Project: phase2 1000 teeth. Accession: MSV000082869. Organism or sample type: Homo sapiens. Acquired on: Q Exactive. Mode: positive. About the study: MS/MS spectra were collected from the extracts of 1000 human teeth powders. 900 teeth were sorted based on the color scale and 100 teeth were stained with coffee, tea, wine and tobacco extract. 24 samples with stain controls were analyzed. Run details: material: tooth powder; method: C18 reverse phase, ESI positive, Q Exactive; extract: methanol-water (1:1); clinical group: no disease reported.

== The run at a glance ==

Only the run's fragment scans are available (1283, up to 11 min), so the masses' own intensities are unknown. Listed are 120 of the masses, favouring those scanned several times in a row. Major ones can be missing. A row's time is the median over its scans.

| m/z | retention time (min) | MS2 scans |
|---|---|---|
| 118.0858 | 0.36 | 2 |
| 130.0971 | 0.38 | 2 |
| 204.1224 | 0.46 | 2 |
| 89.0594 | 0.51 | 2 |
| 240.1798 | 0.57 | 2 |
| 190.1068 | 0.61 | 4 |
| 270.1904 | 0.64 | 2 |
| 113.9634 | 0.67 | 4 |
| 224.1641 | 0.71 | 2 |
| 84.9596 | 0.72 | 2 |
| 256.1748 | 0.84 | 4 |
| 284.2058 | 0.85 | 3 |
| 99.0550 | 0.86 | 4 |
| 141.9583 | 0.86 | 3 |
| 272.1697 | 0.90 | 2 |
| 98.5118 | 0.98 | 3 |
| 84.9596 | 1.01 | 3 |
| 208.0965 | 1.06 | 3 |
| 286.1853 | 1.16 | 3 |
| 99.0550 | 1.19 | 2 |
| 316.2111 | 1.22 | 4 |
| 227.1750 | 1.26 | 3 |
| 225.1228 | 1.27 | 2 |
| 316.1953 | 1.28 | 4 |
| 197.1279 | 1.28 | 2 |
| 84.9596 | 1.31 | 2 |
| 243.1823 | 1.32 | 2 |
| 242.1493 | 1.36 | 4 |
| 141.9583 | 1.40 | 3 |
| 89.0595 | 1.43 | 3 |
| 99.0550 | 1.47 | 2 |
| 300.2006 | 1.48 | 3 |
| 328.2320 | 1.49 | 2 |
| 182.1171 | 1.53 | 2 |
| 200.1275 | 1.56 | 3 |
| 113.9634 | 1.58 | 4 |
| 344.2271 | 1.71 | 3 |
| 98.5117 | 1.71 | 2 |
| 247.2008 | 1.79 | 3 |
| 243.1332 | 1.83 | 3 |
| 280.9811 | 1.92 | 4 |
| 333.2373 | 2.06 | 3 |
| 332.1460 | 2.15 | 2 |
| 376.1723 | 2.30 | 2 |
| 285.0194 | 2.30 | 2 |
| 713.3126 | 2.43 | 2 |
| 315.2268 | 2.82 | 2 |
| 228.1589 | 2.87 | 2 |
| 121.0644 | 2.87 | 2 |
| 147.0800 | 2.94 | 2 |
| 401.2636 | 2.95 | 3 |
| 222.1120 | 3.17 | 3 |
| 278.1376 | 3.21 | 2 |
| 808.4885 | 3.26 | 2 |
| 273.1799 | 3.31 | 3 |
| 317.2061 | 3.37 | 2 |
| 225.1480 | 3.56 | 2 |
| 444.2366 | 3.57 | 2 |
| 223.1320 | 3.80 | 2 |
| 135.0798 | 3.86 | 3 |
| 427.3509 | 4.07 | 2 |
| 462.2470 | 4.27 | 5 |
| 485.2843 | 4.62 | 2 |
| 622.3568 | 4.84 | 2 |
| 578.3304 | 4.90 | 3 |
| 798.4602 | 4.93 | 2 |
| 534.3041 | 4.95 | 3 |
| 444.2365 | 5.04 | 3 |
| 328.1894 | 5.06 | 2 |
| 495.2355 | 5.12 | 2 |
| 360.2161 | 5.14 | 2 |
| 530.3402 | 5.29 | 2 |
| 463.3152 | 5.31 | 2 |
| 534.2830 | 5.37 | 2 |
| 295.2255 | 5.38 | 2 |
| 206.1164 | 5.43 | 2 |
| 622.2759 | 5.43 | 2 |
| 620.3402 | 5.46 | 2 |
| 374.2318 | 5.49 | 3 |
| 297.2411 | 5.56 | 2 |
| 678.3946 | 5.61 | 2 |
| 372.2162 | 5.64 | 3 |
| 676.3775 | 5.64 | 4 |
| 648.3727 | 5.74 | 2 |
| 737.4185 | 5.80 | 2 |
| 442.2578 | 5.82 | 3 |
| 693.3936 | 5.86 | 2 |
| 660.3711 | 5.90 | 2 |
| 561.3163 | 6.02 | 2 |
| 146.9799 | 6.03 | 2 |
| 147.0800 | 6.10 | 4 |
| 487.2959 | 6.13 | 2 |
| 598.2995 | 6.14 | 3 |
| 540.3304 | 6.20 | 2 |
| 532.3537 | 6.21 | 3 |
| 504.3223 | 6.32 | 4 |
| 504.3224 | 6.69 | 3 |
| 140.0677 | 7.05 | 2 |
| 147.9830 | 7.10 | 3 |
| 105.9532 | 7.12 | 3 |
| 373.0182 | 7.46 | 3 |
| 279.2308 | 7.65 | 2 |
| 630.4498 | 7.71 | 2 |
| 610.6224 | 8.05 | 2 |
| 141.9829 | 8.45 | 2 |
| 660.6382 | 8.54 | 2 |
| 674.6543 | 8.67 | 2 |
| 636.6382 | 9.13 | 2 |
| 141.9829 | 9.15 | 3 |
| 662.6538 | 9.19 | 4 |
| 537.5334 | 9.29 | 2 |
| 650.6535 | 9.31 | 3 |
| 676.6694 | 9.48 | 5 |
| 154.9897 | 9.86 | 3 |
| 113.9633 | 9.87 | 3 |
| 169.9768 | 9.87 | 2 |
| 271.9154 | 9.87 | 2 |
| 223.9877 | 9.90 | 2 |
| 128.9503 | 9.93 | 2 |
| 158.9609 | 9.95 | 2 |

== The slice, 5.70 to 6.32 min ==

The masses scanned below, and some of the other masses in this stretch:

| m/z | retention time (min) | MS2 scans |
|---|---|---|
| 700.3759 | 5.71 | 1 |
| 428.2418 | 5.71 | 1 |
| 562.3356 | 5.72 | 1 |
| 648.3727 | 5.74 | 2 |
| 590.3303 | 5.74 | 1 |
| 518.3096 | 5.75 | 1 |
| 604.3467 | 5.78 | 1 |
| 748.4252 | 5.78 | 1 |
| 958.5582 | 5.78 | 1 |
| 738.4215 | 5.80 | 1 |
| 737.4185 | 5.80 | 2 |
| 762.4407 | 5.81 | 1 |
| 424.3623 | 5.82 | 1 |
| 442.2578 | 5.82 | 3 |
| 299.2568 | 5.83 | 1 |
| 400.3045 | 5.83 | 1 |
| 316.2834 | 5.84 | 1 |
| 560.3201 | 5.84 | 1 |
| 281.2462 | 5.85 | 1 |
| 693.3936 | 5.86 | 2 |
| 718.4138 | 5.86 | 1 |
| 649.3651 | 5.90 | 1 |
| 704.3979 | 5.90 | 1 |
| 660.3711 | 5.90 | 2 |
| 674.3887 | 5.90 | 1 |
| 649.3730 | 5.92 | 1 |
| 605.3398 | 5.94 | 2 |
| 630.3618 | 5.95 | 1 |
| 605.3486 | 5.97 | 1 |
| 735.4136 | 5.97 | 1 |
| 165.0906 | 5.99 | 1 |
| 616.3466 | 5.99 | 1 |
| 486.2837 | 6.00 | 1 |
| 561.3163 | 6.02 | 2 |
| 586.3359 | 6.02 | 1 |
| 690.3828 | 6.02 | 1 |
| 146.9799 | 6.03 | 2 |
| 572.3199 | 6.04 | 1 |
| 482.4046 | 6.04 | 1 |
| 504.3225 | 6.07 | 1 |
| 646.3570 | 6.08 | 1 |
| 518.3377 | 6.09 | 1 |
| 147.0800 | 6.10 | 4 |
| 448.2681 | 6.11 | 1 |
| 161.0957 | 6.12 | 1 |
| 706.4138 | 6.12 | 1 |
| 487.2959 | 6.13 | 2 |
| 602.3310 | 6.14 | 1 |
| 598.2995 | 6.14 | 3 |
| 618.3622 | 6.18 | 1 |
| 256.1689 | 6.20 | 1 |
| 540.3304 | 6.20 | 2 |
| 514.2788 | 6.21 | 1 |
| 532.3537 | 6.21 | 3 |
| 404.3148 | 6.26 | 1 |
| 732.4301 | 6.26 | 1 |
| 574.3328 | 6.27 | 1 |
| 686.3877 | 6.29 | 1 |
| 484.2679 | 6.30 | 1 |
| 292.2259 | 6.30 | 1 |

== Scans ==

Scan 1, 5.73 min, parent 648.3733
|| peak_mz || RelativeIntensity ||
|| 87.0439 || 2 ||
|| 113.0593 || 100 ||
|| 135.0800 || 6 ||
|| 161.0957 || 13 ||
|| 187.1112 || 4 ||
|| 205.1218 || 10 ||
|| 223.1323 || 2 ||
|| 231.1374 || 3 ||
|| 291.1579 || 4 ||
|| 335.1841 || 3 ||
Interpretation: C35H54NO10+; most likely C35H50O10 as [M+NH4]+. No structure assigned. (p = 0.77).
Assigned peaks: 113.0593 C6H9O2+; 135.0800 C9H11O+; 161.0957 C11H13O+; 205.1218 C13H17O2+

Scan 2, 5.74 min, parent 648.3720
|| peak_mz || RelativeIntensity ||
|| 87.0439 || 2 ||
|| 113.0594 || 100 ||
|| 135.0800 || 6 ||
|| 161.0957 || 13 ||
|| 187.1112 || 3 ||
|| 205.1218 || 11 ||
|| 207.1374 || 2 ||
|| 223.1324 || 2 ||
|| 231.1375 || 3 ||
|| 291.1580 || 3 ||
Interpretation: C35H54NO10+; most likely C35H50O10 as [M+NH4]+. No structure assigned. (p = 0.77).
Assigned peaks: 113.0594 C6H9O2+; 135.0800 C9H11O+; 161.0957 C11H13O+; 205.1218 C13H17O2+

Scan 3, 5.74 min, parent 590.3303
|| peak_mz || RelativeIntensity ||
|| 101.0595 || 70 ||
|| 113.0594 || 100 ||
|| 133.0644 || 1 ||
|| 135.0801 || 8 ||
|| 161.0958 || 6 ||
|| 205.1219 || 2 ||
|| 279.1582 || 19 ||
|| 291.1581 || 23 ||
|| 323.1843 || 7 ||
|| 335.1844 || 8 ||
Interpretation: Level 3: related to the [M+NH4]+ ion of a known compound, C=C(C)C(=O)OCCOCCOCCOc1ccc(C(C)(C)c2ccc(OCCOCCOCCOC(=O)C(=C)C)cc2)cc1, with -C3H4O (-56.0262 Da). Ion C32H48NO9+, neutral C32H44O9. The link is tentative.
Assigned peaks: 101.0595 C5H9O2+; 113.0594 C6H9O2+; 135.0801 C9H11O+; 161.0958 C11H13O+; 205.1219 C13H17O2+; 279.1582 C16H23O4+; 291.1581 C17H23O4+; 323.1843 C18H27O5+; 335.1844 C19H27O5+

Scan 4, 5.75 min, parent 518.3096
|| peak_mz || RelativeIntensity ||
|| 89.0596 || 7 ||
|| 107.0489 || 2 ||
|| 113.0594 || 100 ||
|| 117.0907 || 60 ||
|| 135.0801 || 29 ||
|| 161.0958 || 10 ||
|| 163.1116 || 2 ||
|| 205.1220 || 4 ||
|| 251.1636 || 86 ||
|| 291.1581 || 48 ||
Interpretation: Ion formula probably C29H44NO7+. (p = 0.51).
Assigned peaks: 113.0594 C6H9O2+; 117.0907 C6H13O2+; 135.0801 C9H11O+; 161.0958 C11H13O+; 251.1636 C15H23O3+; 291.1581 C17H23O4+

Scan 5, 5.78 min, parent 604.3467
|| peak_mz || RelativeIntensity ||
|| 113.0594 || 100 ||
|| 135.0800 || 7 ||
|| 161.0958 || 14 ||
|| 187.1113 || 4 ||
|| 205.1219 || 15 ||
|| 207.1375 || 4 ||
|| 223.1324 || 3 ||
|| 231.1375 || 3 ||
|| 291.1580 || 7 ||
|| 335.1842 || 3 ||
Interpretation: Formula candidates: C33H50NO9+, score 0.77. If right, neutral C33H46O9, [M+NH4]+. Under C33H50NO9+: assigned ions: 291.1580 C17H23O4+, 205.1219 C13H17O2+, 161.0958 C11H13O+, 135.0800 C9H11O+, 113.0594 C6H9O2+. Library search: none.

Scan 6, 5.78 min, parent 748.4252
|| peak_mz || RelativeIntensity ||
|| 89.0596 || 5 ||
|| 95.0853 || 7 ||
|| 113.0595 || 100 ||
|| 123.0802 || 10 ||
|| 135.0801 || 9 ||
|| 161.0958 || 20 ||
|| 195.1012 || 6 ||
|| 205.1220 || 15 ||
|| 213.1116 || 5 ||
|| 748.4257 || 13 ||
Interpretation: By mass alone: 135.0801 C9H11O+, 123.0802 C8H11O+, 113.0595 C6H9O2+, 95.0853 C7H11+, 89.0596 C4H9O2+. Formula candidates: C40H62NO12+, score 0.44. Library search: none.

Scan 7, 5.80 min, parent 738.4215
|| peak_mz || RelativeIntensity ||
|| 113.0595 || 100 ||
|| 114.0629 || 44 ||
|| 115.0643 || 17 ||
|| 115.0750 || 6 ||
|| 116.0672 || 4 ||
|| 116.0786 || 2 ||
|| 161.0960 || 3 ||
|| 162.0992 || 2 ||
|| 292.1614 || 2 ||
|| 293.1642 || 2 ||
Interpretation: By mass alone: 115.0750 C6H11O2+, 113.0595 C6H9O2+. Formula: undetermined. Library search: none.

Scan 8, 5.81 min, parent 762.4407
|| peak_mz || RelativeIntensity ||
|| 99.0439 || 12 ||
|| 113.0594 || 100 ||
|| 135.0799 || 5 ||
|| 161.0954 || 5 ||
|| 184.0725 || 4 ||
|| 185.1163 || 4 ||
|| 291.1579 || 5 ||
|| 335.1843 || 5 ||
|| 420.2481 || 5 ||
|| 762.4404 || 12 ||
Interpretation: By mass alone: 113.0594 C6H9O2+, 99.0439 C5H7O2+. Formula: undetermined. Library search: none.

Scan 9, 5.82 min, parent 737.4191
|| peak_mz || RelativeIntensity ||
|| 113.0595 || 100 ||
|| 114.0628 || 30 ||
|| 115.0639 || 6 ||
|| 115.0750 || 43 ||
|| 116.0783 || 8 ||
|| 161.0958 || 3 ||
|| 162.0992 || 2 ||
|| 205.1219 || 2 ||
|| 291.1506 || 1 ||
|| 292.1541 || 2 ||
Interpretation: By mass alone: 115.0750 C6H11O2+, 113.0595 C6H9O2+. Formula: undetermined. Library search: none.

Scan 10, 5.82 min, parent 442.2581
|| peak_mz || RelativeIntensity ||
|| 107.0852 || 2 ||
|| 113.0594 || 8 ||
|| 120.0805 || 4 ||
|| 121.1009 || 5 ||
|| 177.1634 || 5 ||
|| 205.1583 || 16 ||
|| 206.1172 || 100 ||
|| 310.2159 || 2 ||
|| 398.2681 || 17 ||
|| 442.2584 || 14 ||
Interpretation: C26H36NO5+; most likely C26H35NO5 as [M+H]+. No structure assigned. (p = 0.87). Likely class: Prenol lipids.
Assigned peaks: 113.0594 C6H9O2+; 120.0805 C8H10N+; 121.1009 C9H13+; 177.1634 C13H21+; 205.1583 C14H21O+; 206.1172 C12H16NO2+; 398.2681 C25H36NO3+ (CO2 lost); 442.2584 precursor

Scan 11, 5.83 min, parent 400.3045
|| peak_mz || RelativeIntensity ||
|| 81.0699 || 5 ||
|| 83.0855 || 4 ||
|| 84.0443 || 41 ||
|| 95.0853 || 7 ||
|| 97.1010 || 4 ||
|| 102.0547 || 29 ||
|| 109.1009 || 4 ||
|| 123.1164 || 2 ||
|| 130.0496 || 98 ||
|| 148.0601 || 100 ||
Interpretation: C22H41NO5, [M+H]+, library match (level 2). SMILES CCCCCCCCCCCCCCCCC(=O)NC(CCC(=O)O)C(=O)O Chain, branch and double-bond positions are not determined.
Assigned peaks: 81.0699 C6H9+; 83.0855 C6H11+; 84.0443 C4H6NO+; 95.0853 C7H11+; 97.1010 C7H13+; 102.0547 C4H8NO2+; 109.1009 C8H13+; 123.1164 C9H15+; 130.0496 C5H8NO3+; 148.0601 C5H10NO4+

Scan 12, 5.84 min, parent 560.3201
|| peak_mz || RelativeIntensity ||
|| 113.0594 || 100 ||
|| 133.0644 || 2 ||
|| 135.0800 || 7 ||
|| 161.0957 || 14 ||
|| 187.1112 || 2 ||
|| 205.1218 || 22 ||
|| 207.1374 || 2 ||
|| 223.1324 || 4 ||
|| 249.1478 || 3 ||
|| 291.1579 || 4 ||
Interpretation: C31H46NO8+; most likely C31H42O8 as [M+NH4]+. No structure assigned. (p = 0.97).
Assigned peaks: 113.0594 C6H9O2+; 135.0800 C9H11O+; 161.0957 C11H13O+; 205.1218 C13H17O2+

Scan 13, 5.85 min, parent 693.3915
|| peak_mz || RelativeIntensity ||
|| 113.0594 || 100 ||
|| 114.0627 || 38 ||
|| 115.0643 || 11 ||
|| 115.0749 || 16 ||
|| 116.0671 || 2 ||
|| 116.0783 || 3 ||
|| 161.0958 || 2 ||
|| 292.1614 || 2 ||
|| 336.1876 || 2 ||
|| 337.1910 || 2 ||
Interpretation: By mass alone: 115.0749 C6H11O2+, 113.0594 C6H9O2+. Formula: undetermined. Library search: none.

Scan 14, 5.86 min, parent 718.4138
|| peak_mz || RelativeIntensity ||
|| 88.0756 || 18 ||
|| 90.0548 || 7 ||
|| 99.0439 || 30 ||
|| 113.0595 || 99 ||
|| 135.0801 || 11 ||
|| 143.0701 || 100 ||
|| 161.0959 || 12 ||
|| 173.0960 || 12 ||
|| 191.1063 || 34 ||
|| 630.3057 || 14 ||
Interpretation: Formula candidates: C39H60NO11+, score 0.52. Under C39H60NO11+: peaks explained: 191.1063 C12H15O2+, 173.0960 C12H13O+, 161.0959 C11H13O+, 143.0701 C7H11O3+, 135.0801 C9H11O+, 113.0595 C6H9O2+, 99.0439 C5H7O2+. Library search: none.

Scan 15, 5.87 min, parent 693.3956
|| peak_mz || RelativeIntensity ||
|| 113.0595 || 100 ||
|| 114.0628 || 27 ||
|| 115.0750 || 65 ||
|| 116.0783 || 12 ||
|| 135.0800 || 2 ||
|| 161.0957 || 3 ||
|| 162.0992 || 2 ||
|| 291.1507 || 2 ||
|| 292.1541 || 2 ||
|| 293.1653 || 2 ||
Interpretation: By mass alone: 115.0750 C6H11O2+, 113.0595 C6H9O2+. Formula: undetermined. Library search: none.

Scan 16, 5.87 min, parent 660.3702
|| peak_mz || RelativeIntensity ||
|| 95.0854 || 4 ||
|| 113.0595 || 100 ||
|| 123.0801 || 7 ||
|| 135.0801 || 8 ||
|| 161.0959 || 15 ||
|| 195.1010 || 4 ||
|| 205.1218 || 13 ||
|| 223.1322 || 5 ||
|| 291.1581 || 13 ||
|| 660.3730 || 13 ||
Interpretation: Ion formula probably C36H54NO10+. This scan alone may not settle the call. (p = 0.78).
Assigned peaks: 95.0854 C7H11+; 113.0595 C6H9O2+; 123.0801 C8H11O+; 135.0801 C9H11O+; 161.0959 C11H13O+; 195.1010 C11H15O3+; 205.1218 C13H17O2+; 223.1322 C13H19O3+; 291.1581 C17H23O4+; 660.3730 precursor

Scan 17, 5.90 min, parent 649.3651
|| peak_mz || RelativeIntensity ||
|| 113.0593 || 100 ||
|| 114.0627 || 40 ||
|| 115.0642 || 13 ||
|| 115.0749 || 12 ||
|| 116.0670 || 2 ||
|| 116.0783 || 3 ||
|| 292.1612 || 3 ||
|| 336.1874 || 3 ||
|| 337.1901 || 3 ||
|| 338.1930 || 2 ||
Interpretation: By mass alone: 115.0749 C6H11O2+, 113.0593 C6H9O2+. Formula: undetermined. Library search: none.

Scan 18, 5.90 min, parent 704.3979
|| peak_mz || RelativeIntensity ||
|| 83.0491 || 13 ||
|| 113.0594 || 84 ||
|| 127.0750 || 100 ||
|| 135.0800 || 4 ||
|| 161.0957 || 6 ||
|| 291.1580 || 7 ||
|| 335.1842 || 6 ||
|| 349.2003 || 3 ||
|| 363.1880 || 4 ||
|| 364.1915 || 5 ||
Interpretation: C38H58NO11+; most likely C38H54O11 as [M+NH4]+. No structure assigned. (p = 0.97).
Assigned peaks: 83.0491 C5H7O+; 113.0594 C6H9O2+; 127.0750 C7H11O2+; 161.0957 C11H13O+; 291.1580 C17H23O4+; 335.1842 C19H27O5+

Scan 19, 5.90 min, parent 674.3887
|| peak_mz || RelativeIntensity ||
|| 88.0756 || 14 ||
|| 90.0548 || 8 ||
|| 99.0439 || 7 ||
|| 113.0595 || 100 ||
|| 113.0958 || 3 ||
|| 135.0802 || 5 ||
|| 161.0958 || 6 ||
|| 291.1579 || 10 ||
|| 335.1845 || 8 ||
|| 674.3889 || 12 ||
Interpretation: C37H56NO10+; most likely C37H52O10 as [M+NH4]+. No structure assigned. (p = 0.81). Likely class: Benzene and substituted derivatives.
Assigned peaks: 99.0439 C5H7O2+; 113.0595 C6H9O2+; 135.0802 C9H11O+; 161.0958 C11H13O+; 291.1579 C17H23O4+; 335.1845 C19H27O5+; 674.3889 precursor

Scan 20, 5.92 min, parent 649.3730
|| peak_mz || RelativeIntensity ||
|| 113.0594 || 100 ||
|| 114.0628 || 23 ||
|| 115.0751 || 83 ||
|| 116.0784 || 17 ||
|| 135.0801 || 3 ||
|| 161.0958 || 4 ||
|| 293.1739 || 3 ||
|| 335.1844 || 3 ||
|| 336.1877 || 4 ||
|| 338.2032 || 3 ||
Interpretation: By mass alone: 115.0751 C6H11O2+, 113.0594 C6H9O2+. Formula: undetermined. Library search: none.

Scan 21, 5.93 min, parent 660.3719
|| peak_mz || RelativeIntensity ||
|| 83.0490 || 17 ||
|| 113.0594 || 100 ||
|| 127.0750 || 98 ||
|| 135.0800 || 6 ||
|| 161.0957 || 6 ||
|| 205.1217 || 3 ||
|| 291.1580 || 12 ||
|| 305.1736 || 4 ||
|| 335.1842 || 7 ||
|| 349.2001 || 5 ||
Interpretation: C36H54NO10+; most likely C36H50O10 as [M+NH4]+. No structure assigned. (p = 0.97).
Assigned peaks: 83.0490 C5H7O+; 113.0594 C6H9O2+; 127.0750 C7H11O2+; 135.0800 C9H11O+; 161.0957 C11H13O+; 291.1580 C17H23O4+; 335.1842 C19H27O5+; 349.2001 C20H29O5+

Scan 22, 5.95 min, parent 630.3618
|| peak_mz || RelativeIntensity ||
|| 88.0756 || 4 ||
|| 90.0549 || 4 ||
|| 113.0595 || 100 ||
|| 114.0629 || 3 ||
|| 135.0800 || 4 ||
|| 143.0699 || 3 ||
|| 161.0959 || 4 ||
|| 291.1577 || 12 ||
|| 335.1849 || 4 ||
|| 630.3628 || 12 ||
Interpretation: C35H52NO9+; most likely C35H48O9 as [M+NH4]+. No structure assigned. (p = 0.90). Likely class: Benzene and substituted derivatives.
Assigned peaks: 113.0595 C6H9O2+; 135.0800 C9H11O+; 291.1577 C17H23O4+; 630.3628 precursor

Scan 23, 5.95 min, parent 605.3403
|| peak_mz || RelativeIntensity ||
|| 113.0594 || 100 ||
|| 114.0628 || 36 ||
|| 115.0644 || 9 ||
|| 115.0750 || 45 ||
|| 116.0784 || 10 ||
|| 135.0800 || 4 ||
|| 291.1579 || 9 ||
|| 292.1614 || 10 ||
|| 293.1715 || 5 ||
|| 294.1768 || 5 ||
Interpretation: By mass alone: 115.0750 C6H11O2+, 113.0594 C6H9O2+. Formula: undetermined. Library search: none.

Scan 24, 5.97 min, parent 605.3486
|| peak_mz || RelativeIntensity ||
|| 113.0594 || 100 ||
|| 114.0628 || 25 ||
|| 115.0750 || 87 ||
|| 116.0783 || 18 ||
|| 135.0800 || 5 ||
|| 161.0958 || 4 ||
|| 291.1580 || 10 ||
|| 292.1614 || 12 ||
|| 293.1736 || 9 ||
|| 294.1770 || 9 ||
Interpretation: By mass alone: 135.0800 C9H11O+, 115.0750 C6H11O2+, 113.0594 C6H9O2+. Formula: undetermined. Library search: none.

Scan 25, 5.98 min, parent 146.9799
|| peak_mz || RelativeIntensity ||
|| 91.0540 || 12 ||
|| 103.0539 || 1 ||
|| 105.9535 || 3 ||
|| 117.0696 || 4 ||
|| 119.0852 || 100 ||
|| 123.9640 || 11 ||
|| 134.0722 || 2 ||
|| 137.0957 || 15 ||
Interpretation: Formula: undetermined. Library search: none.

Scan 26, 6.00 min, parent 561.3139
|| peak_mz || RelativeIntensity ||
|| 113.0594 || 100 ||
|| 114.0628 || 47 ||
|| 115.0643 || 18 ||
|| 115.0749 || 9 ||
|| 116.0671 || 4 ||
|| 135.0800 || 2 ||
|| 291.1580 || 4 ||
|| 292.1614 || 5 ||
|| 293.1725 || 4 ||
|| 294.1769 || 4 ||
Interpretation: By mass alone: 115.0749 C6H11O2+, 113.0594 C6H9O2+. Formula: undetermined. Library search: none.

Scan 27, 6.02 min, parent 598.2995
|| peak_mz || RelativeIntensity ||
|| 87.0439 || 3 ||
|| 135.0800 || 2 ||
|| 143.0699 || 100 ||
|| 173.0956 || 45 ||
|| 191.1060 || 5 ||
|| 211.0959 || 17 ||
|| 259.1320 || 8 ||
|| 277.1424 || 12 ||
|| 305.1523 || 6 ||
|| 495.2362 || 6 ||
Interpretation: Tentatively C=C(C)C(=O)OCC(O)COc1ccc(C(C)(C)c2ccc(OCC(COC(=O)C(=C)C)OC(=O)C(=C)C)cc2)cc1 (C33H40O9, [M+NH4]+). (p = 0.70). Likely class: Benzene and substituted derivatives.
Candidates for C33H40O9 [M+NH4]+, with the chance of each: C=C(C)C(=O)OCC(O)COc1ccc(C(C)(C)c2ccc(OCC(COC(=O)C(=C)C)OC(=O)C(=C)C)cc2)cc1: 70%; C=C(C)OC(=O)CC(O)COc1ccc(C(C)(C)c2ccc(OCC(COC(=O)C(=C)C)OC(=O)C(=C)C)cc2)cc1: 5%; other: 25%
Assigned peaks: 143.0699 C7H11O3+; 173.0956 C12H13O+; 191.1060 C12H15O2+; 211.0959 C11H15O4+; 259.1320 C16H19O3+; 277.1424 C16H21O4+; 305.1523 C21H21O2+; 495.2362 C29H35O7+

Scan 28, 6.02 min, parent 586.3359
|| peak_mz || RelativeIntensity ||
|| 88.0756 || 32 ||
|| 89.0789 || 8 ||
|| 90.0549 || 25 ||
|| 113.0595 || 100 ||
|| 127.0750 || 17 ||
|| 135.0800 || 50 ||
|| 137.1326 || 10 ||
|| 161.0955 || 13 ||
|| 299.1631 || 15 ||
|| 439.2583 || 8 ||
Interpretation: Ion formula probably C33H48NO8+. This scan alone may not settle the call. (p = 0.90).
Assigned peaks: 113.0595 C6H9O2+; 127.0750 C7H11O2+; 135.0800 C9H11O+; 137.1326 C10H17+; 161.0955 C11H13O+; 299.1631 C19H23O3+

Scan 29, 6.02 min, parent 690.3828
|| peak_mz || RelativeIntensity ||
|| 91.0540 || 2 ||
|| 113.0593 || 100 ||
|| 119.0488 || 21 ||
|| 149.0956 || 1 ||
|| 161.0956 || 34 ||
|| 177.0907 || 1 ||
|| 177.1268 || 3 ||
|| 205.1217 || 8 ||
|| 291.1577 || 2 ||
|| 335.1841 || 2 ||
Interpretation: Tentatively C=C(C)C(=O)OCCOCCOCCOCCOc1ccc(C(C)(C)c2ccc(OCCOCCOCCOC(=O)C(=C)C)cc2)cc1 or a related isomer (C37H52O11, [M+NH4]+). (p = 0.52).
Candidates for C37H52O11 [M+NH4]+, with the chance of each: C=C(C)C(=O)OCCOCCOCCOCCOc1ccc(C(C)(C)c2ccc(OCCOCCOCCOC(=O)C(=C)C)cc2)cc1: 31%; other: 69%
Assigned peaks: 113.0593 C6H9O2+; 119.0488 C8H7O+; 161.0956 C11H13O+; 205.1217 C13H17O2+

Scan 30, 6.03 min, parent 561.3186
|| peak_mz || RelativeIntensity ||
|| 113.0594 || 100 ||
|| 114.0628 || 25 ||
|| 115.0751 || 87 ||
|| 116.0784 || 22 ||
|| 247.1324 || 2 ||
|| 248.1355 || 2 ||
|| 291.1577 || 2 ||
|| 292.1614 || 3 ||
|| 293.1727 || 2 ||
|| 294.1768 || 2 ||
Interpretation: By mass alone: 115.0751 C6H11O2+, 113.0594 C6H9O2+. Formula: undetermined. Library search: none.

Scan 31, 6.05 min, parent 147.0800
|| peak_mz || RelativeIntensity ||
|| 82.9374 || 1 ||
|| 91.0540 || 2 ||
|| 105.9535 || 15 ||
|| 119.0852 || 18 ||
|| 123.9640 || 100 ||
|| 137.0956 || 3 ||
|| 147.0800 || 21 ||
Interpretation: Ion formula probably C10H11O+. Some main peaks are unassigned, so the spectrum may be mixed.

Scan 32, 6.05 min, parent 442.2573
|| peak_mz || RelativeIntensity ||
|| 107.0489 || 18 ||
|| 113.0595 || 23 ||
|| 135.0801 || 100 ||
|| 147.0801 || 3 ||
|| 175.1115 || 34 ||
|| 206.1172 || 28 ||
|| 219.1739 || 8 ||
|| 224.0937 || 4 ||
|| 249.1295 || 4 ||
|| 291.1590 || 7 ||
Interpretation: Ion formula probably C26H36NO5+. (p = 0.70).
Assigned peaks: 107.0489 C7H7O+; 113.0595 C6H9O2+; 135.0801 C9H11O+; 175.1115 C12H15O+; 206.1172 C12H16NO2+; 219.1739 C15H23O+; 291.1590 C17H23O4+

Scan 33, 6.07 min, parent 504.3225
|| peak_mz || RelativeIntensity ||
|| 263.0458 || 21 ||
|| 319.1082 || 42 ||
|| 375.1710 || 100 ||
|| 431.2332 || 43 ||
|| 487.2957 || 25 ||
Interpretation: Tentatively CC(C)(C)c1cc2c(c(C(C)(C)C)c1)OP(=O)(O)Oc1c(cc(C(C)(C)C)cc1C(C)(C)C)C2 (C29H43O4P, [M+NH4]+). (p = 0.63).
Candidates for C29H43O4P [M+NH4]+, with the chance of each: CC(C)(C)c1cc2c(c(C(C)(C)C)c1)OP(=O)(O)Oc1c(cc(C(C)(C)C)cc1C(C)(C)C)C2: 63%; other: 37%
Assigned peaks: 263.0458 C13H12O4P+; 319.1082 C17H20O4P+; 375.1710 C21H28O4P+; 431.2332 C25H36O4P+ (C4H11N lost); 487.2957 C29H44O4P+ (NH3 lost)

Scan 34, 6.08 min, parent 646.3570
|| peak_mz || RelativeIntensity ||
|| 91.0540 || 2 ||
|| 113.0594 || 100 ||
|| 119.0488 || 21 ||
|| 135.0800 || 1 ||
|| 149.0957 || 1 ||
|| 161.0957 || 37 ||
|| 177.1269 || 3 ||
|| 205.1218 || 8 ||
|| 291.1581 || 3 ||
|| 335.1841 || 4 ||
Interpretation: [M+NH4]+ of C35H48O10; probably C=C(C)C(=O)OCCOCCOCCOc1ccc(C(C)(C)c2ccc(OCCOCCOCCOC(=O)C(=C)C)cc2)cc1 or a near isomer. (p = 0.71).
Candidates for C35H48O10 [M+NH4]+, with the chance of each: C=C(C)C(=O)OCCOCCOCCOc1ccc(C(C)(C)c2ccc(OCCOCCOCCOC(=O)C(=C)C)cc2)cc1: 26%; C=C(C)C(=O)OCCOCCOCCOCCOc1ccc(C(C)(C)c2ccc(OCCOCCOC(=O)C(=C)C)cc2)cc1: 16%; C=C(C)C(=O)OCCOC(C)Oc1ccc(C(C)(C)c2ccc(OC(C)OC(C)OC(C)OCCOC(=O)C(=C)C)cc2)cc1: 3%; other: 55%
Assigned peaks: 113.0594 C6H9O2+; 119.0488 C8H7O+; 161.0957 C11H13O+; 205.1218 C13H17O2+; 335.1841 C19H27O5+

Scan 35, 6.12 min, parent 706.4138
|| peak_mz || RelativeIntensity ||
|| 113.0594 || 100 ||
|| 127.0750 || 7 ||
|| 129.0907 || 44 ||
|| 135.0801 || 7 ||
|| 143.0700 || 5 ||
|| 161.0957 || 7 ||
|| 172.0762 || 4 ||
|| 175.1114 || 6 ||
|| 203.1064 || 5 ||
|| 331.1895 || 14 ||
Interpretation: By mass alone: 135.0801 C9H11O+, 129.0907 C7H13O2+, 127.0750 C7H11O2+, 113.0594 C6H9O2+. Formula: undetermined. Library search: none.

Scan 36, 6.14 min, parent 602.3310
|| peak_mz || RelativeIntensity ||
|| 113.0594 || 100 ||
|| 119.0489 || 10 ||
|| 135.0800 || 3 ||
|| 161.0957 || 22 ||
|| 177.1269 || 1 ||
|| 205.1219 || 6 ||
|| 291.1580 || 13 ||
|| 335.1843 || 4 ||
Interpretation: Tentatively C=C(C)C(=O)OCCOCCOCCOc1ccc(C(C)(C)c2ccc(OCCOCCOC(=O)C(=C)C)cc2)cc1 (C33H44O9, [M+NH4]+). (p = 0.68).
Candidates for C33H44O9 [M+NH4]+, with the chance of each: C=C(C)C(=O)OCCOCCOCCOc1ccc(C(C)(C)c2ccc(OCCOCCOC(=O)C(=C)C)cc2)cc1: 68%; other: 32%
Assigned peaks: 113.0594 C6H9O2+; 119.0489 C8H7O+; 161.0957 C11H13O+; 205.1219 C13H17O2+; 291.1580 C17H23O4+; 335.1843 C19H27O5+

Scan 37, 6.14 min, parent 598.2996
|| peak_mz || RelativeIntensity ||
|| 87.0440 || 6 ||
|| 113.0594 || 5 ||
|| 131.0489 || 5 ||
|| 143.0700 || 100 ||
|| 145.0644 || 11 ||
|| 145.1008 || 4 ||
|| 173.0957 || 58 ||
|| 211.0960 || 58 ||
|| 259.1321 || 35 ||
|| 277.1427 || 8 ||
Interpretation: Tentatively C=C(C)C(=O)OCC(O)COc1ccc(C(C)(C)c2ccc(OCC(COC(=O)C(=C)C)OC(=O)C(=C)C)cc2)cc1 (C33H40O9, [M+NH4]+). (p = 0.68).
Candidates for C33H40O9 [M+NH4]+, with the chance of each: C=C(C)C(=O)OCC(O)COc1ccc(C(C)(C)c2ccc(OCC(COC(=O)C(=C)C)OC(=O)C(=C)C)cc2)cc1: 68%; C=C(C)OC(=O)CC(O)COc1ccc(C(C)(C)c2ccc(OCC(COC(=O)C(=C)C)OC(=O)C(=C)C)cc2)cc1: 5%; other: 27%
Assigned peaks: 87.0440 C4H7O2+; 113.0594 C6H9O2+; 131.0489 C9H7O+; 143.0700 C7H11O3+; 145.0644 C10H9O+; 145.1008 C11H13+; 173.0957 C12H13O+; 211.0960 C11H15O4+; 259.1321 C16H19O3+; 277.1427 C16H21O4+

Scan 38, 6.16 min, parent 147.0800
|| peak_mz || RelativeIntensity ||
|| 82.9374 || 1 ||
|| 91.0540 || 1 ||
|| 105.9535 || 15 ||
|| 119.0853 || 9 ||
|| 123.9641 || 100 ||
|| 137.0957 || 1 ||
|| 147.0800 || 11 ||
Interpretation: Ion formula probably C10H11O+. Some main peaks are unassigned, so the spectrum may be mixed.

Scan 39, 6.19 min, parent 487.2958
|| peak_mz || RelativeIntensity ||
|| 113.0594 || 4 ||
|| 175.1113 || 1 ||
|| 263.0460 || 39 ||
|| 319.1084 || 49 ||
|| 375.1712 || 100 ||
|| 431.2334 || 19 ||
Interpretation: Appears at about the same time as scan 33, and together they fit one molecule, C29H43O4P, as [M+NH4]+ there and [M+H]+ here. Tentatively CC(C)(C)c1cc2c(c(C(C)(C)C)c1)OP(=O)(O)Oc1c(cc(C(C)(C)C)cc1C(C)(C)C)C2 (C29H43O4P, [M+H]+). (p = 0.54). Likely class: Organic phosphoric acids and derivatives.
Candidates for C29H43O4P [M+H]+, with the chance of each: CC(C)(C)c1cc2c(c(C(C)(C)C)c1)OP(=O)(O)Oc1c(cc(C(C)(C)C)cc1C(C)(C)C)C2: 54%; CC(C)(C)c1ccc2c(C(C)(C)C)c1Cc1c(C(C)(C)C)ccc(c1C(C)(C)C)OP(=O)(O)O2: 4%; COP1(=O)Oc2c(cc(C(C)(C)C)cc2C(C)(C)C)-c2cc(C(C)(C)C)cc(C(C)(C)C)c2O1: 4%; CC(C)(C)c1cc2c(c(C(C)(C)C)c1)Cc1c(cc(C(C)(C)C)cc1C(C)(C)C)OP(=O)(O)O2: 4%; other: 34%
Assigned peaks: 263.0460 C13H12O4P+; 319.1084 C17H20O4P+; 375.1712 C21H28O4P+; 431.2334 C25H36O4P+ (C4H8 lost)

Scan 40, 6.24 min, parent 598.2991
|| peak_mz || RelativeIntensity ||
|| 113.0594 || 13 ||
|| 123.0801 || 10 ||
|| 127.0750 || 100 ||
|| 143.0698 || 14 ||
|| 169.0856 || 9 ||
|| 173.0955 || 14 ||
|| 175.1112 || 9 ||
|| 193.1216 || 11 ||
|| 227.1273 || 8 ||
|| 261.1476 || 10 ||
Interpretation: Tentatively C=C(C)C(=O)OCC(O)COc1ccc(C(C)(C)c2ccc(OCC(COC(=O)C(=C)C)OC(=O)C(=C)C)cc2)cc1 (C33H40O9, [M+NH4]+). (p = 0.64). Likely class: Benzene and substituted derivatives. This scan alone may not settle the call.
Candidates for C33H40O9 [M+NH4]+, with the chance of each: C=C(C)C(=O)OCC(O)COc1ccc(C(C)(C)c2ccc(OCC(COC(=O)C(=C)C)OC(=O)C(=C)C)cc2)cc1: 64%; C=C(C)OC(=O)CC(O)COc1ccc(C(C)(C)c2ccc(OCC(COC(=O)C(=C)C)OC(=O)C(=C)C)cc2)cc1: 5%; other: 31%
Assigned peaks: 113.0594 C6H9O2+; 123.0801 C8H11O+; 127.0750 C7H11O2+; 143.0698 C7H11O3+; 169.0856 C9H13O3+; 173.0955 C12H13O+; 175.1112 C12H15O+; 193.1216 C12H17O2+; 227.1273 C12H19O4+; 261.1476 C16H21O3+

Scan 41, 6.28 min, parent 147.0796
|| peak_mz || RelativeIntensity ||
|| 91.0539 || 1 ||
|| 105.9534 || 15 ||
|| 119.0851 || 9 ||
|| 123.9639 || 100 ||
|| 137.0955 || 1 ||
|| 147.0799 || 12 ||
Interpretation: Ion formula probably C10H11O+. Some main peaks are unassigned, so the spectrum may be mixed.

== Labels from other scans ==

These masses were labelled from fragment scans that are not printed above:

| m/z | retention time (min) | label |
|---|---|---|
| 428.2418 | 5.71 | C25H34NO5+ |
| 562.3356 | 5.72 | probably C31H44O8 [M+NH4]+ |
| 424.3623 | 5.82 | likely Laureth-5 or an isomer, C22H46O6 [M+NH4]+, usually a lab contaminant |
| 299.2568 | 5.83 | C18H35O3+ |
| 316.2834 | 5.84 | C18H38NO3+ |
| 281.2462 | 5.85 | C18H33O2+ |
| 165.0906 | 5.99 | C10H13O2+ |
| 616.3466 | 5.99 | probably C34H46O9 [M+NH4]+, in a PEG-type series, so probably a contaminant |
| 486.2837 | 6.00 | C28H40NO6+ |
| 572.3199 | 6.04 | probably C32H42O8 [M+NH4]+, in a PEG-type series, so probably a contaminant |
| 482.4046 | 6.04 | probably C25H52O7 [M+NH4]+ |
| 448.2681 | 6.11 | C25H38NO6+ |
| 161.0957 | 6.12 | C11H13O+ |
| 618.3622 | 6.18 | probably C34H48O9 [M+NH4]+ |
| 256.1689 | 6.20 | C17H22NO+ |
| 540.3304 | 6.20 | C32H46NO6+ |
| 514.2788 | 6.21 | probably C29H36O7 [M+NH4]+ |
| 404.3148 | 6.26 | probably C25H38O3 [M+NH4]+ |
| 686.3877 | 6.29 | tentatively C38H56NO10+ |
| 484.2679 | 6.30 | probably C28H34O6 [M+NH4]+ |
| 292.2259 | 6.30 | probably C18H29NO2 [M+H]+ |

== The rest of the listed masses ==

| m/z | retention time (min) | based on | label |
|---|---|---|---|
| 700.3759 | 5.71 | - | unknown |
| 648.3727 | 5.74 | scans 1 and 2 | probably C35H50O10 [M+NH4]+ |
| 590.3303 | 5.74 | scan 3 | probably C32H44O9 [M+NH4]+ |
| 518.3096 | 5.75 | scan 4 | tentatively C29H44NO7+ |
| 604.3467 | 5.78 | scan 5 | unknown |
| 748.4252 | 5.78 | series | likely an ethoxylated polymer, one of a series with steps of C2H4O |
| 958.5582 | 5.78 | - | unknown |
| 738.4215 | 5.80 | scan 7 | unknown |
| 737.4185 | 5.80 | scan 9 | unknown |
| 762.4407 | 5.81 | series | likely an ethoxylated polymer, one of a series with steps of C2H4O |
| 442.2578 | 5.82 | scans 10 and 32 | probably C26H35NO5 [M+H]+ |
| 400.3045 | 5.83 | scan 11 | putatively CCCCCCCCCCCCCCCCC(=O)NC(CCC(=O)O)C(=O)O or an isomer, C22H41NO5 [M+H]+ |
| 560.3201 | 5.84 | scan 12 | probably C31H42O8 [M+NH4]+ |
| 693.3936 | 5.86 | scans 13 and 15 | unknown |
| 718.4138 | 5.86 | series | likely an ethoxylated polymer, one of a series with steps of C2H4O |
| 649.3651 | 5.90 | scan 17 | unknown |
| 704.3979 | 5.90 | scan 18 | probably C38H54O11 [M+NH4]+, in a PEG-type series, so probably a contaminant |
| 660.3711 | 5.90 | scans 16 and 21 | probably C36H50O10 [M+NH4]+, in a PEG-type series, so probably a contaminant |
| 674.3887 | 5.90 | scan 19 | probably C37H52O10 [M+NH4]+, in a PEG-type series, so probably a contaminant |
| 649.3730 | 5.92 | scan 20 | unknown |
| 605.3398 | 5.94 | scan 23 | unknown |
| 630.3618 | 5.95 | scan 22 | probably C35H48O9 [M+NH4]+, in a PEG-type series, so probably a contaminant |
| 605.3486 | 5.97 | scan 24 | unknown |
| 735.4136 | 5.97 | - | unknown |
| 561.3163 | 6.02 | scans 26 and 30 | unknown |
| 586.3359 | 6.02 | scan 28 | tentatively C33H48NO8+, in a PEG-type series, so probably a contaminant |
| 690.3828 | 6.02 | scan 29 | tentatively C=C(C)C(=O)OCCOCCOCCOCCOc1ccc(C(C)(C)c2ccc(OCCOCCOCCOC(=O)C(=C)C)cc2)cc1 or an isomer, C37H52O11 [M+NH4]+, usually a lab contaminant |
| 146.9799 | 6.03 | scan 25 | unknown |
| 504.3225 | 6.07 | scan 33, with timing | probably [M+NH4]+ of the molecule that gives 487.2959 (C29H43O4P), usually a lab contaminant |
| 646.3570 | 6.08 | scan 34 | likely C=C(C)C(=O)OCCOCCOCCOc1ccc(C(C)(C)c2ccc(OCCOCCOCCOC(=O)C(=C)C)cc2)cc1 or an isomer, C35H48O10 [M+NH4]+, usually a lab contaminant |
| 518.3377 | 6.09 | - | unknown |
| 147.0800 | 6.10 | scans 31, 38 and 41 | tentatively C10H11O+ (the spectrum may be mixed) |
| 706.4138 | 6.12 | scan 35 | unknown |
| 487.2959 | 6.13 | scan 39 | tentatively CC(C)(C)c1cc2c(c(C(C)(C)C)c1)OP(=O)(O)Oc1c(cc(C(C)(C)C)cc1C(C)(C)C)C2, C29H43O4P [M+H]+, usually a lab contaminant |
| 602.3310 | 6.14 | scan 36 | tentatively C=C(C)C(=O)OCCOCCOCCOc1ccc(C(C)(C)c2ccc(OCCOCCOC(=O)C(=C)C)cc2)cc1, C33H44O9 [M+NH4]+, usually a lab contaminant |
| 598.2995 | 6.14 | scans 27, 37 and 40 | tentatively C=C(C)C(=O)OCC(O)COc1ccc(C(C)(C)c2ccc(OCC(COC(=O)C(=C)C)OC(=O)C(=C)C)cc2)cc1, C33H40O9 [M+NH4]+ |
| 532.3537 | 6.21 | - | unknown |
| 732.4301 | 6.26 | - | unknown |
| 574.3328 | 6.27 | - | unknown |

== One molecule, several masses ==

- At 6.13 min, 2 masses probably come from one molecule, tentatively CC(C)(C)c1cc2c(c(C(C)(C)C)c1)OP(=O)(O)Oc1c(cc(C(C)(C)C)cc1C(C)(C)C)C2 (C29H43O4P), usually a lab contaminant: 487.2959 [M+H]+ and 504.3225 [M+NH4]+.